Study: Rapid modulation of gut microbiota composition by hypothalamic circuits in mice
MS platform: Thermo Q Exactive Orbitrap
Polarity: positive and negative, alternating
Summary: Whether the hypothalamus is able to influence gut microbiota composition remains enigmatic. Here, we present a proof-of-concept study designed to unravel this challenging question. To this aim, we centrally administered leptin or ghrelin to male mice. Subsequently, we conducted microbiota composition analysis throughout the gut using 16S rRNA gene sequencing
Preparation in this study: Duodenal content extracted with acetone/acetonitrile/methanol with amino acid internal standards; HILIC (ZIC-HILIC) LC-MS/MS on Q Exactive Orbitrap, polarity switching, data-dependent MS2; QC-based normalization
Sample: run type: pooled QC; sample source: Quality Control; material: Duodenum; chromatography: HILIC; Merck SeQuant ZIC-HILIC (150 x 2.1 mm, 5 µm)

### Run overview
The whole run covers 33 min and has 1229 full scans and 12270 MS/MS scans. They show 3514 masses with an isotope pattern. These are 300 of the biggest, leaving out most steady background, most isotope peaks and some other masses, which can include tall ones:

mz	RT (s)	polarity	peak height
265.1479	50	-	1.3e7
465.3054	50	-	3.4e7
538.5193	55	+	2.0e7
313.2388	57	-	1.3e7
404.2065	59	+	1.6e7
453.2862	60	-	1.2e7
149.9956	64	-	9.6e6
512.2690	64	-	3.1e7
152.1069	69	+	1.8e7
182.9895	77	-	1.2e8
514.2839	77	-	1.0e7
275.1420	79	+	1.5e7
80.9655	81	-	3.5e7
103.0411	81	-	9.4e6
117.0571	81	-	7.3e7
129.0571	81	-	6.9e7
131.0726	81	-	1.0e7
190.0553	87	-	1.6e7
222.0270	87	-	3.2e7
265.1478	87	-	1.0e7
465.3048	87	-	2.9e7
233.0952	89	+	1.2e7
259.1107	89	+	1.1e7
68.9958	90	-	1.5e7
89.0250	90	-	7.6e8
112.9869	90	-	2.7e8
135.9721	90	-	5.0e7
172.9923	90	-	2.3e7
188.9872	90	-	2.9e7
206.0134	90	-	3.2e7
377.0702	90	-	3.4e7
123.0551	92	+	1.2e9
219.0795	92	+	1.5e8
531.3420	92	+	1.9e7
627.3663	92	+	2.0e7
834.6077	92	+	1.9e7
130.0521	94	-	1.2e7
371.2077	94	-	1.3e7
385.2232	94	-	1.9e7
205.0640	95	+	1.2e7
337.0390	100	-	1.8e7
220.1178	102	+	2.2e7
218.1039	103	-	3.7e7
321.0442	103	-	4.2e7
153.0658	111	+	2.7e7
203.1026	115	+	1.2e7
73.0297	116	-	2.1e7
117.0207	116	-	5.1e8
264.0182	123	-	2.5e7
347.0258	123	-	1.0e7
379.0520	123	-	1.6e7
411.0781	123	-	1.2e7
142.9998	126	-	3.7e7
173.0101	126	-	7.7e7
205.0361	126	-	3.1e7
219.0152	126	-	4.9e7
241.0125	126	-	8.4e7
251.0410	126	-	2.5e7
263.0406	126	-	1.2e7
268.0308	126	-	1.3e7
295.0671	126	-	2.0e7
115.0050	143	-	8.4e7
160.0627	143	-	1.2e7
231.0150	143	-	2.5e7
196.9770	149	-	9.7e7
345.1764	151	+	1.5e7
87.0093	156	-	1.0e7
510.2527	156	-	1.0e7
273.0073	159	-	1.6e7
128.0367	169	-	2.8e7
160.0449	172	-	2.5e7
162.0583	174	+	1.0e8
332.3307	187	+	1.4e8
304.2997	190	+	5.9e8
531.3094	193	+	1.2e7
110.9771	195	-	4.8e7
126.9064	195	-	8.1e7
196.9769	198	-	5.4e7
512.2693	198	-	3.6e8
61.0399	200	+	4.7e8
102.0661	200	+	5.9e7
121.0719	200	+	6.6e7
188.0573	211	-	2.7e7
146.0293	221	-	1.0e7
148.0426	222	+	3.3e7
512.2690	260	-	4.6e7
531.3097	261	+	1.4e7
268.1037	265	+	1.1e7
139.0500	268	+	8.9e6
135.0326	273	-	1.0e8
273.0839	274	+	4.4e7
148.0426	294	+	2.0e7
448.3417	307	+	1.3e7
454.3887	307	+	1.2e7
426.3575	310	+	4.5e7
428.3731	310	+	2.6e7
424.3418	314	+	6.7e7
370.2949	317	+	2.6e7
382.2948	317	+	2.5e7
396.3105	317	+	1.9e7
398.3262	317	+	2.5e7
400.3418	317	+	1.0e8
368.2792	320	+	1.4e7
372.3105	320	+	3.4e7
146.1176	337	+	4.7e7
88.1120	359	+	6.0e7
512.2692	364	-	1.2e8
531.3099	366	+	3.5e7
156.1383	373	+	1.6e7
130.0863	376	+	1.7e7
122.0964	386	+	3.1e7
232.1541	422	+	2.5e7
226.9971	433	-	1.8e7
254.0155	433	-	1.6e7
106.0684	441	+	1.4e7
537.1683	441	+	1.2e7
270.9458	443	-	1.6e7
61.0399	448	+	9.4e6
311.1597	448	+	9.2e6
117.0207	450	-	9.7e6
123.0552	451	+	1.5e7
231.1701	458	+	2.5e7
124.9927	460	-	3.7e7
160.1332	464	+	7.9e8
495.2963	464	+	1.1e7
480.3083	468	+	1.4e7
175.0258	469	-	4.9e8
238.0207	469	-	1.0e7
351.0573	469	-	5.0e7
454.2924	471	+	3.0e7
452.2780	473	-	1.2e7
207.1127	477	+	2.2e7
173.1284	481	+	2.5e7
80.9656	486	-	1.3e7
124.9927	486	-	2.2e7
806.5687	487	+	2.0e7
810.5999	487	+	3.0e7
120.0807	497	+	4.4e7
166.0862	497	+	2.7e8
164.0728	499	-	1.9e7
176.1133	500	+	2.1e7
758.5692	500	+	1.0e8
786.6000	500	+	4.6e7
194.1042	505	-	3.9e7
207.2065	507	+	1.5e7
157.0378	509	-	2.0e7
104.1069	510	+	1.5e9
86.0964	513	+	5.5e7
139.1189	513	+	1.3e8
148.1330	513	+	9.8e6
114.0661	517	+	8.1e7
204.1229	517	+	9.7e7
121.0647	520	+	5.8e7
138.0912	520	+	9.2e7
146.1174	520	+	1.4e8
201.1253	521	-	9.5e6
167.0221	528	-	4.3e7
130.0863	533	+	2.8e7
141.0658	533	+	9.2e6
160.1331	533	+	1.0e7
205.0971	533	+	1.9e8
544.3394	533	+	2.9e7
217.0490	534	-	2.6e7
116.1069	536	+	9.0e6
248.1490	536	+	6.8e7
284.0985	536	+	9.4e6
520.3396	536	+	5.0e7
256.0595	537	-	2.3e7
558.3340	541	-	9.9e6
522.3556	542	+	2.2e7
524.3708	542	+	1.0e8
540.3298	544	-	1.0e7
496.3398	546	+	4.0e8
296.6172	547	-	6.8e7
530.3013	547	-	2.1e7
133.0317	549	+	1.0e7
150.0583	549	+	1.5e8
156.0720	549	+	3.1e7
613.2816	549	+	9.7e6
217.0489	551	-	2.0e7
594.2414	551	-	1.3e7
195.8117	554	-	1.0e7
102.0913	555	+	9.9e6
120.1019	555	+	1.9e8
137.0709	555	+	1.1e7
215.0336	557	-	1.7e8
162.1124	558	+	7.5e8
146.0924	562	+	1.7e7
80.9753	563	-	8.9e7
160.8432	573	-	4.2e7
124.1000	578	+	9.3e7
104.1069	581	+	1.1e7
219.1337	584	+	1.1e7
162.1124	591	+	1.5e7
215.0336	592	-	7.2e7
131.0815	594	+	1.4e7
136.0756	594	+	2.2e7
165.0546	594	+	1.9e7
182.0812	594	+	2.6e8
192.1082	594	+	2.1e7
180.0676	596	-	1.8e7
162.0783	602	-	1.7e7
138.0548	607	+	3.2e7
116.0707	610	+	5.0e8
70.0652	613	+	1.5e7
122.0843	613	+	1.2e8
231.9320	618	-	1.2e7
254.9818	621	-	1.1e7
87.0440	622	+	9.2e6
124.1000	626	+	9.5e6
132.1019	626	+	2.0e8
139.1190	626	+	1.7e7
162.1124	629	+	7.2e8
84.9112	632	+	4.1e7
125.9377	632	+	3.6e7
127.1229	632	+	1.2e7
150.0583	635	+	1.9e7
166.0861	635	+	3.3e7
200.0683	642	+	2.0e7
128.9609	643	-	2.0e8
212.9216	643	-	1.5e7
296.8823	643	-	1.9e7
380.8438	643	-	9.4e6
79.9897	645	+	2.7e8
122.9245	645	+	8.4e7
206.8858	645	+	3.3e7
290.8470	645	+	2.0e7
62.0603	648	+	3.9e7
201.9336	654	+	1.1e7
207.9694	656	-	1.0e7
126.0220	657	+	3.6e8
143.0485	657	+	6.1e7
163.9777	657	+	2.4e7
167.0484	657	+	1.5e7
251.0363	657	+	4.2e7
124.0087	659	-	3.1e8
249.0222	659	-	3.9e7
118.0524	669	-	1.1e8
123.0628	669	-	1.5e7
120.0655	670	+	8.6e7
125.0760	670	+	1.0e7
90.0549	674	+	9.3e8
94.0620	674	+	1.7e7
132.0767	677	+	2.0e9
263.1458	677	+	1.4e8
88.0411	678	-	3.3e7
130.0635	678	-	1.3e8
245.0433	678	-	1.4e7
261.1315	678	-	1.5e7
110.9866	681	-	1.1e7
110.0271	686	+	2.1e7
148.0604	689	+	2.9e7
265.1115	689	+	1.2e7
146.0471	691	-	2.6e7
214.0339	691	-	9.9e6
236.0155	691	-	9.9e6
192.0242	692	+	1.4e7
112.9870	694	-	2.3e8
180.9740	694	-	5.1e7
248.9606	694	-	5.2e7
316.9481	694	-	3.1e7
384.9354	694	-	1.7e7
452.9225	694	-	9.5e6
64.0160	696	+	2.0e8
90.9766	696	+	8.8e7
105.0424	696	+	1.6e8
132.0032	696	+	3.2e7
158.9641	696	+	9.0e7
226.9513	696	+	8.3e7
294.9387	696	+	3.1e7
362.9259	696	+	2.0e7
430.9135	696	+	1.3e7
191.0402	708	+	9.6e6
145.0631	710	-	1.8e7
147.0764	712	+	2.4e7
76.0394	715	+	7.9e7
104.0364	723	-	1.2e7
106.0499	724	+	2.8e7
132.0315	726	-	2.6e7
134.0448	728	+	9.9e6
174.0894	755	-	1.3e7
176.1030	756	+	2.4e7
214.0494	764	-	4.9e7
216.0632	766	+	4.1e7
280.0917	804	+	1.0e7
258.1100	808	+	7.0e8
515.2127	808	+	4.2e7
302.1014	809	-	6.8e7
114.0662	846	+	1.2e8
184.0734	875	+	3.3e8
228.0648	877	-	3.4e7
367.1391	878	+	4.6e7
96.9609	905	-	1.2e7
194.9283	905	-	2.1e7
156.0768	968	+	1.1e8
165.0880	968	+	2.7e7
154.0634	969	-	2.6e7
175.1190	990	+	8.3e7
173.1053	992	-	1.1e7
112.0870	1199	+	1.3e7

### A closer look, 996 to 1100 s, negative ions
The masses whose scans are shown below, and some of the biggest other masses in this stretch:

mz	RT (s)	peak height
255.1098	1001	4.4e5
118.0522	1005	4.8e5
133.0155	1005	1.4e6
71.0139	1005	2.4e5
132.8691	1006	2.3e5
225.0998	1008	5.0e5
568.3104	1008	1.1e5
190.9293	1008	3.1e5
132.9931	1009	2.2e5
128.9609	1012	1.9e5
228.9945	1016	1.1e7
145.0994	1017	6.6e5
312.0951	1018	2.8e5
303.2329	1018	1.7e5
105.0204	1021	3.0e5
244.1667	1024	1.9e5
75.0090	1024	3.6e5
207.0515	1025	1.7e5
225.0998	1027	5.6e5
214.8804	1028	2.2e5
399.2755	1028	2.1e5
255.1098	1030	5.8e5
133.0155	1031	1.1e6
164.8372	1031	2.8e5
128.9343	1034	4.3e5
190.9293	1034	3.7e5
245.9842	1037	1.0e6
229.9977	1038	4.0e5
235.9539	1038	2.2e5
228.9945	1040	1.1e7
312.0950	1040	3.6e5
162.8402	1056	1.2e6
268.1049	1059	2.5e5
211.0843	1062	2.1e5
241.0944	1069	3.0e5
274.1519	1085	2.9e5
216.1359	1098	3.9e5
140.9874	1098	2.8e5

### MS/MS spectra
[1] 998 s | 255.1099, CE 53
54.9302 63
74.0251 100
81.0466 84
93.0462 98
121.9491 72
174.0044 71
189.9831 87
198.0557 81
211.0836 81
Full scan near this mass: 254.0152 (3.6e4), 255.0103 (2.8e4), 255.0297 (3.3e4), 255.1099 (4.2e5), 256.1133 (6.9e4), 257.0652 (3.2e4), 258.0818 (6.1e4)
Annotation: Best ion formula, uncertain: C10H15N4O4-.

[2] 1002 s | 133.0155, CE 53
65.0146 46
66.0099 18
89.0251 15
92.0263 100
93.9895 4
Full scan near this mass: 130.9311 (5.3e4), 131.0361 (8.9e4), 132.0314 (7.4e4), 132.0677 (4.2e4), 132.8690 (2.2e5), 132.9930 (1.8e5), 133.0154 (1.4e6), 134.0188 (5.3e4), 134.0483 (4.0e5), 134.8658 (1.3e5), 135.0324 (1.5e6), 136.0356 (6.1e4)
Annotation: Best ion formula, uncertain: C5HN4O-. Much of the strong signal is not assigned to this ion.

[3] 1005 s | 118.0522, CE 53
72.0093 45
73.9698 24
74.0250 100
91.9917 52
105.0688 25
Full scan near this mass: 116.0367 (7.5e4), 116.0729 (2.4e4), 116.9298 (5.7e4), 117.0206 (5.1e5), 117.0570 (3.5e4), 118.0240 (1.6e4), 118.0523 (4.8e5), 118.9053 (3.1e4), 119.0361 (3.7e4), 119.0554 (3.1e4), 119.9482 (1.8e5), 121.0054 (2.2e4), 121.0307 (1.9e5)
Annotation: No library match. Formula: undetermined. Precursor loses C2H6O to 72.0093. Low-mass fragments fit 74.0250 C2H4NO2-, 72.0093 C2H2NO2-. Possible markers: 74.0250 (glycinate).

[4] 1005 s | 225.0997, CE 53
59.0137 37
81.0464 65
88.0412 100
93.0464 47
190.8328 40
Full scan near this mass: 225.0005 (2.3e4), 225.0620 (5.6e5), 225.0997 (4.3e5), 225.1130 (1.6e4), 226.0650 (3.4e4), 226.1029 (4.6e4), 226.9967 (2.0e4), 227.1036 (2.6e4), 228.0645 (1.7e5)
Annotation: Best ion formula, uncertain: C9H13N4O3-. A better scan would help confirm this. The spectrum may be mixed.
Annotated peaks:
- 59.0137 = C2H3O2-
- 81.0464 = C4H5N2-
- 88.0412 = C3H6NO2-
- 93.0464 = C5H5N2-

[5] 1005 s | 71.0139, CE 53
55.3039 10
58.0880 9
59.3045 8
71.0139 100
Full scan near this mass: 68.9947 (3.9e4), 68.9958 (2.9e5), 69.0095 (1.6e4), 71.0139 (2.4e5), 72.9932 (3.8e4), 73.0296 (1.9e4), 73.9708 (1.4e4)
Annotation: Ion formula C3H3O2-; adduct and structure open. A better scan would help confirm this.

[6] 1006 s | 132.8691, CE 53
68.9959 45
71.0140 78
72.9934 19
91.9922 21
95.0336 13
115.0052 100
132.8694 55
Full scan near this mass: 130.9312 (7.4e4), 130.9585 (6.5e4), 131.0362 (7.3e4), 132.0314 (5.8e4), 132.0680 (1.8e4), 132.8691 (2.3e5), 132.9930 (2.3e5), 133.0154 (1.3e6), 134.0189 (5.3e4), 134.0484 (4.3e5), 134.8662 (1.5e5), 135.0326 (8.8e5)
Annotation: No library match. Formula: undetermined. The spectrum may be mixed.

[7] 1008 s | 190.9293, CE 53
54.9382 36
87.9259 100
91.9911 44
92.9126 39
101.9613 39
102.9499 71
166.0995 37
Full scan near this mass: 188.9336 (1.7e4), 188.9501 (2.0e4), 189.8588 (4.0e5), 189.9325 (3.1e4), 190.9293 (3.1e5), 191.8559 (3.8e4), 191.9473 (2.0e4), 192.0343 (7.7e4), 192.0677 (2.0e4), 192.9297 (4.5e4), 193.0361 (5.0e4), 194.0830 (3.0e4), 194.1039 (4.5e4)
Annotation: Reads as inorganic or metal-containing ion.

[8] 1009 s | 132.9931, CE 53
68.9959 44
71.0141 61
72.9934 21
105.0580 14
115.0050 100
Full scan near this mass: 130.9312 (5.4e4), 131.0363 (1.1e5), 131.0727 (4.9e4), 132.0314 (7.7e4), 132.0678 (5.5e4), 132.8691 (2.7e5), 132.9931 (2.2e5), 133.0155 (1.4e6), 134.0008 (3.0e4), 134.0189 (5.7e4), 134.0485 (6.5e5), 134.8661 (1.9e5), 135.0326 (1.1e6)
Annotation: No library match. Formula: undetermined. Low-mass fragments fit 71.0141 C3H3O2-. The spectrum may be mixed.

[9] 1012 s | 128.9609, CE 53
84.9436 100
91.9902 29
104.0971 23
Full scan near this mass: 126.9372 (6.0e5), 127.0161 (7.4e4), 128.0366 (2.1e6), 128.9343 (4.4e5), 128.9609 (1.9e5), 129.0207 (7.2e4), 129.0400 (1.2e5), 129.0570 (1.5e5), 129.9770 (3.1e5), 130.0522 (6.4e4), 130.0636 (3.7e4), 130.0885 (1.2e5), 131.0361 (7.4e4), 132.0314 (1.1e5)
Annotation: Reads as inorganic or metal-containing ion. A better scan would help confirm this. The spectrum may be mixed.

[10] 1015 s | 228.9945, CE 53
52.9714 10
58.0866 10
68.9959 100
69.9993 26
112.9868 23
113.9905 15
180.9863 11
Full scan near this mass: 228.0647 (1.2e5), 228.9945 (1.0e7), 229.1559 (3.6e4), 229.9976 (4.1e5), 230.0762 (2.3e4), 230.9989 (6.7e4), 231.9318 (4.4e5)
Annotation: Ion formula C4H3F6O4-; adduct and structure open. A better scan would help confirm this.
Annotated peaks:
- 68.9959 = CF3-

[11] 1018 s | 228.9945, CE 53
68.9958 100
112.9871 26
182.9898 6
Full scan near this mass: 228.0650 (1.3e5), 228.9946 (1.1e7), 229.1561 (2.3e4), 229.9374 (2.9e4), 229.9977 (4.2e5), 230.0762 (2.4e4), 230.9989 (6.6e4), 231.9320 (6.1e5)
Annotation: Best ion formula, uncertain: C4H3F6O4-.
Annotated peaks:
- 68.9958 = CF3-

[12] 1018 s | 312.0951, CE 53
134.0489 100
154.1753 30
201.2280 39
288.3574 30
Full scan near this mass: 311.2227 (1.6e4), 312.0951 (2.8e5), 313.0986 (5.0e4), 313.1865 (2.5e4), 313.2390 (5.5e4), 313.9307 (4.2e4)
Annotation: [M+HCOO]- of C10H13N5O4; a weak lead is Adenosine, Nc1ncnc2c1ncn2C1OC(CO)C(O)C1O or something close to it.
Annotated peaks:
- 134.0489 = C7H6N2O-•
Structure candidates for C10H13N5O4 [M+HCOO]-, most likely first:
- 0.41 Adenosine, Nc1ncnc2c1ncn2C1OC(CO)C(O)C1O
- 0.59 other

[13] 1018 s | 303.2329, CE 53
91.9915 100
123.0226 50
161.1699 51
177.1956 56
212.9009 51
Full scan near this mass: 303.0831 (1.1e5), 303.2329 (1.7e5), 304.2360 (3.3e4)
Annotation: Best ion formula, uncertain: C20H31O2-. Much of the strong signal is not assigned to this ion.

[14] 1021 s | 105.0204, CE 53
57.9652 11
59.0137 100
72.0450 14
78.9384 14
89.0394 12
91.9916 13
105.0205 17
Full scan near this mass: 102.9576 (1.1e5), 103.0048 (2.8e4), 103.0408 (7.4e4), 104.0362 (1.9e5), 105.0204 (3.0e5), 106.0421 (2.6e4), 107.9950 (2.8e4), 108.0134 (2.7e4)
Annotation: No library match. Formula: undetermined. Low-mass fragments fit 59.0137 C2H3O2-.

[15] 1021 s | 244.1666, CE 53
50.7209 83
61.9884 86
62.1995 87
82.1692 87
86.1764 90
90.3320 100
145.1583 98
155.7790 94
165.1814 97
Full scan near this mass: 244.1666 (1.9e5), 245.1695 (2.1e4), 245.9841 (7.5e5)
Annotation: Best ion formula, uncertain: C11H22N3O3-. Much of the strong signal is not assigned to this ion.

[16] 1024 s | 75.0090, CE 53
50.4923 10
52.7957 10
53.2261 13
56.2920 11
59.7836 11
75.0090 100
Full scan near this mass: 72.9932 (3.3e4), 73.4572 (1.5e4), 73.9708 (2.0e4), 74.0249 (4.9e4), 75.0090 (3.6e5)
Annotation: Ion formula C2H3O3-; adduct and structure open. Possibly formed in the source.

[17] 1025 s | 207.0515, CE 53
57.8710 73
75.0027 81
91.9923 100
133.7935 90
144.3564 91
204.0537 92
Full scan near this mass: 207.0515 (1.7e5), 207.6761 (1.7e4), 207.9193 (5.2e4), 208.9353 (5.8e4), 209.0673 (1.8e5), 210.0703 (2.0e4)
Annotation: Best ion formula, uncertain: C7H11O7-. A better scan would help confirm this. Much of the strong signal is not assigned to this ion.

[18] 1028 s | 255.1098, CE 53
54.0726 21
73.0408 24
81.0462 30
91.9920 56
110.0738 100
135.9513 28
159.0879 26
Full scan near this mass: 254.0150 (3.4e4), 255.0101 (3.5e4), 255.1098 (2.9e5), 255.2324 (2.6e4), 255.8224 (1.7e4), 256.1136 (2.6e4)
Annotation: [M-H]- of C10H16N4O4; probably Thr-His, CC(O)C(N)C(=O)NC(Cc1cnc[nH]1)C(=O)O or a near isomer. A better scan would help confirm this.
Annotated peaks:
- 73.0408 = C2H5N2O-
- 81.0462 = C4H5N2-
- 159.0879 = C5H11N4O2-

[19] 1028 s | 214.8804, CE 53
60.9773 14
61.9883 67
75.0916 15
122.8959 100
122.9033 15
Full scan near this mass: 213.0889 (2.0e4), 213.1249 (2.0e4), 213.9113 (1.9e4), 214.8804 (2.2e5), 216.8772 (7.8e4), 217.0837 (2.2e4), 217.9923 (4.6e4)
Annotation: Reads as inorganic or metal-containing ion. A better scan would help confirm this.

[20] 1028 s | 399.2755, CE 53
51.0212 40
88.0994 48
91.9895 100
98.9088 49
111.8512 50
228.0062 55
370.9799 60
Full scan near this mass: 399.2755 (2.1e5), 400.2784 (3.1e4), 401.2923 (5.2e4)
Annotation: Best ion formula, uncertain: C22H39O6-. A better scan would help confirm this. Much of the strong signal is not assigned to this ion.

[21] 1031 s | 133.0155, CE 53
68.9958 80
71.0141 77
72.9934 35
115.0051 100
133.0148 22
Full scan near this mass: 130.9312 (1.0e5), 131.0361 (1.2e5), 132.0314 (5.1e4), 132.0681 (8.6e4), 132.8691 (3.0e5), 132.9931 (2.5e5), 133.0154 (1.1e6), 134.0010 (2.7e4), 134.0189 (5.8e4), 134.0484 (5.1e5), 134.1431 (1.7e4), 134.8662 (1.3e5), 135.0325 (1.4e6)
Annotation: Best ion formula, uncertain: C5HN4O-. A better scan would help confirm this.

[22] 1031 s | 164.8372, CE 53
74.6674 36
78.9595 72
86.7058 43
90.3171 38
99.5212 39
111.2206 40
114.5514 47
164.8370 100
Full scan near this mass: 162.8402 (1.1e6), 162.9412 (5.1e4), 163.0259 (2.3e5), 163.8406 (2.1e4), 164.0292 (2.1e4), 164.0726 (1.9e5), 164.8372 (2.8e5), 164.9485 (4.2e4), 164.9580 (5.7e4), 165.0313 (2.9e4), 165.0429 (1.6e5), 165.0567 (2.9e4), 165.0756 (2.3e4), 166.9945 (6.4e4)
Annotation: Reads as inorganic or metal-containing ion. A better scan would help confirm this. The spectrum may be mixed.

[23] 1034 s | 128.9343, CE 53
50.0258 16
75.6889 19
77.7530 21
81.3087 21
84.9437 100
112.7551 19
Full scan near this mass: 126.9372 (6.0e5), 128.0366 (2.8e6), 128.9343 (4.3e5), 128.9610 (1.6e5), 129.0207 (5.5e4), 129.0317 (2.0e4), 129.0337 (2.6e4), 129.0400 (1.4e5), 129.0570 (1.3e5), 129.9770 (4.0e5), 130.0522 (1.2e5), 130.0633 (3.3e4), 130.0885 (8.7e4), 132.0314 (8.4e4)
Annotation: Reads as inorganic or metal-containing ion. A better scan would help confirm this. The spectrum may be mixed.

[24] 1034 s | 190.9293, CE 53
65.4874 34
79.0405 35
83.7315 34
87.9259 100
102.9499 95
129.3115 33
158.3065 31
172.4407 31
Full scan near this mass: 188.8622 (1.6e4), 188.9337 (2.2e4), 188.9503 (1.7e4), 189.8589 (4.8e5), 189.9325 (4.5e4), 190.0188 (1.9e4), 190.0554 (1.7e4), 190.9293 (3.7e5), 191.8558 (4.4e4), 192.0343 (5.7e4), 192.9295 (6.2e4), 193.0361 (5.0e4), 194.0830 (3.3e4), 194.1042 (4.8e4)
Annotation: Reads as inorganic or metal-containing ion. A better scan would help confirm this.

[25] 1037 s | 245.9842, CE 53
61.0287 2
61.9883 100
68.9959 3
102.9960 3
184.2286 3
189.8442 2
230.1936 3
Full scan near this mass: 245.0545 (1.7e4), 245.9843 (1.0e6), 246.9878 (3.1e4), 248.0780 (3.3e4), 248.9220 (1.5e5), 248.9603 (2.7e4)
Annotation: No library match. Tentative formulas, best first: C4H9NO7PS- 0.66.

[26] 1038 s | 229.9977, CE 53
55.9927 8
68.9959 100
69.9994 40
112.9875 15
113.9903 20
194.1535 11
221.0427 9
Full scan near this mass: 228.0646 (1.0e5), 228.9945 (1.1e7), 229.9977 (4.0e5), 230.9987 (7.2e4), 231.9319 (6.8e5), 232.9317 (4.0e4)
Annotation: Best ion formula, uncertain: C4H3F6O4-. The selected precursor is its M+1 isotope peak.

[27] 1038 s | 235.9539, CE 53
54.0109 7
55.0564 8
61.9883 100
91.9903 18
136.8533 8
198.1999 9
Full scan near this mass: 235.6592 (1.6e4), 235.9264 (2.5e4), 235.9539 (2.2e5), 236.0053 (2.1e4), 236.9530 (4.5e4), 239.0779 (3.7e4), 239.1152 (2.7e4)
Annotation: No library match. Tentative formulas, best first: C5H3ClN3O4S- 0.13.

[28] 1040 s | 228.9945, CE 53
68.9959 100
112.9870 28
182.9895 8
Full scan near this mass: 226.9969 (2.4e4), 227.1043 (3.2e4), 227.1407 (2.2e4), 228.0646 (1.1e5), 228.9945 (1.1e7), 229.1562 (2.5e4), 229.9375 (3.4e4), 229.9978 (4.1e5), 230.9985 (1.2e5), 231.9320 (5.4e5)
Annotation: Best ion formula, uncertain: C4H3F6O4-.
Annotated peaks:
- 68.9959 = CF3-
- 182.9895 = C3HF6O2-

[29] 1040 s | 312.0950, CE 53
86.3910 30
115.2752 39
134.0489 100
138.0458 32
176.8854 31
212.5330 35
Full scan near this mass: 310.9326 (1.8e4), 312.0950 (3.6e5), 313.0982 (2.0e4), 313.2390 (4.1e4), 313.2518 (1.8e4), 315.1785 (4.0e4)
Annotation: [M+HCOO]- of C10H13N5O4; a weak lead is Adenosine, Nc1ncnc2c1ncn2C1OC(CO)C(O)C1O or something close to it. Much of the strong signal is not assigned to this ion.

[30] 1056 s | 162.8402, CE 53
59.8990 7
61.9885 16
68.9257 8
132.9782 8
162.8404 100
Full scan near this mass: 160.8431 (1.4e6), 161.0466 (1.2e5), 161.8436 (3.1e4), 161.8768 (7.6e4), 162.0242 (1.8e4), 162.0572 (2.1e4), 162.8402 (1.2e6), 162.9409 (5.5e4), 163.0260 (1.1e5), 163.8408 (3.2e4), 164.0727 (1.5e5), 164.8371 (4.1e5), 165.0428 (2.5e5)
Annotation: Reads as inorganic or metal-containing ion.

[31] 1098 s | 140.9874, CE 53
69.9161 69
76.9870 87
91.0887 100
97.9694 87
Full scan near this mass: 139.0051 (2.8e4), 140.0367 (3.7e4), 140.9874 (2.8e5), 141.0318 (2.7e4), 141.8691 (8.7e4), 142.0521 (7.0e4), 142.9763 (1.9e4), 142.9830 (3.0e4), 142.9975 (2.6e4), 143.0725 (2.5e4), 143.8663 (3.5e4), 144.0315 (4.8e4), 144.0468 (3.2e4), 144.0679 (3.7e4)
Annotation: Reads as inorganic or metal-containing ion.

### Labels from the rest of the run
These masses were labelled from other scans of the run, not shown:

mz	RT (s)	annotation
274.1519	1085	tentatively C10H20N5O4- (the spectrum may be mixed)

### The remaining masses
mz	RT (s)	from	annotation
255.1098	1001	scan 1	tentatively C10H15N4O4-
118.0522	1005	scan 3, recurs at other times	unassigned (perhaps background, or a peak's tail)
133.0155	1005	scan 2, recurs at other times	tentatively C5HN4O- (the spectrum may be mixed) (perhaps background, or a peak's tail)
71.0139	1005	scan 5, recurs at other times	probably C3H3O2- (perhaps background, or a peak's tail)
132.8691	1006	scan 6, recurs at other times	unassigned (perhaps background, or a peak's tail)
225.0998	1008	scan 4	tentatively C9H13N4O3- (the spectrum may be mixed)
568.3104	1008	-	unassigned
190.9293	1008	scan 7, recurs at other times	probably an inorganic or metal-containing ion (perhaps background, or a peak's tail)
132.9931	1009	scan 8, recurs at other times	unassigned (perhaps background, or a peak's tail)
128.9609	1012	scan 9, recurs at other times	probably an inorganic or metal-containing ion (perhaps background, or a peak's tail)
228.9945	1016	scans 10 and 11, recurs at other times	probably C4H3F6O4- (perhaps background, or a peak's tail)
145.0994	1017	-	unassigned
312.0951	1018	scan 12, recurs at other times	tentatively Adenosine or an isomer, C10H13N5O4 [M+HCOO]- (perhaps background, or a peak's tail)
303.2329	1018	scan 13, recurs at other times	tentatively C20H31O2- (the spectrum may be mixed) (perhaps background, or a peak's tail)
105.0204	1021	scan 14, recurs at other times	unassigned (perhaps background, or a peak's tail)
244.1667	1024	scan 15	tentatively C11H22N3O3- (the spectrum may be mixed)
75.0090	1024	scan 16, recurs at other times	probably C2H3O3- (perhaps background, or a peak's tail)
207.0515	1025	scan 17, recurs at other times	tentatively C7H11O7- (the spectrum may be mixed) (perhaps background, or a peak's tail)
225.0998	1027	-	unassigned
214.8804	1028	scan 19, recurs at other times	probably an inorganic or metal-containing ion (perhaps background, or a peak's tail)
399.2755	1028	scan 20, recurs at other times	tentatively C22H39O6- (the spectrum may be mixed) (perhaps background, or a peak's tail)
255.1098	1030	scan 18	likely Thr-His or an isomer, C10H16N4O4 [M-H]-
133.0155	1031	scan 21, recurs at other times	tentatively C5HN4O- (perhaps background, or a peak's tail)
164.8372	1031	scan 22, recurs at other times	probably an inorganic or metal-containing ion (perhaps background, or a peak's tail)
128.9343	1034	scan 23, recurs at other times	probably an inorganic or metal-containing ion (perhaps background, or a peak's tail)
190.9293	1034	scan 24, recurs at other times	probably an inorganic or metal-containing ion (perhaps background, or a peak's tail)
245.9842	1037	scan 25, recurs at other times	unassigned (perhaps background, or a peak's tail)
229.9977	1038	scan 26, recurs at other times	perhaps an isotope peak of C4H3F6O4- (perhaps background, or a peak's tail)
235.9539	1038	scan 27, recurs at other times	unassigned (perhaps background, or a peak's tail)
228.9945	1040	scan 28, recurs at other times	tentatively C4H3F6O4- (perhaps background, or a peak's tail)
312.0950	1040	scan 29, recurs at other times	tentatively Adenosine or an isomer, C10H13N5O4 [M+HCOO]- (the spectrum may be mixed) (perhaps background, or a peak's tail)
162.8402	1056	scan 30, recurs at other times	probably an inorganic or metal-containing ion (perhaps background, or a peak's tail)
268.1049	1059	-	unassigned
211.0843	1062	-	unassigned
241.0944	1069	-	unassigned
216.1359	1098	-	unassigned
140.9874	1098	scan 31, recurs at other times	probably an inorganic or metal-containing ion (perhaps background, or a peak's tail)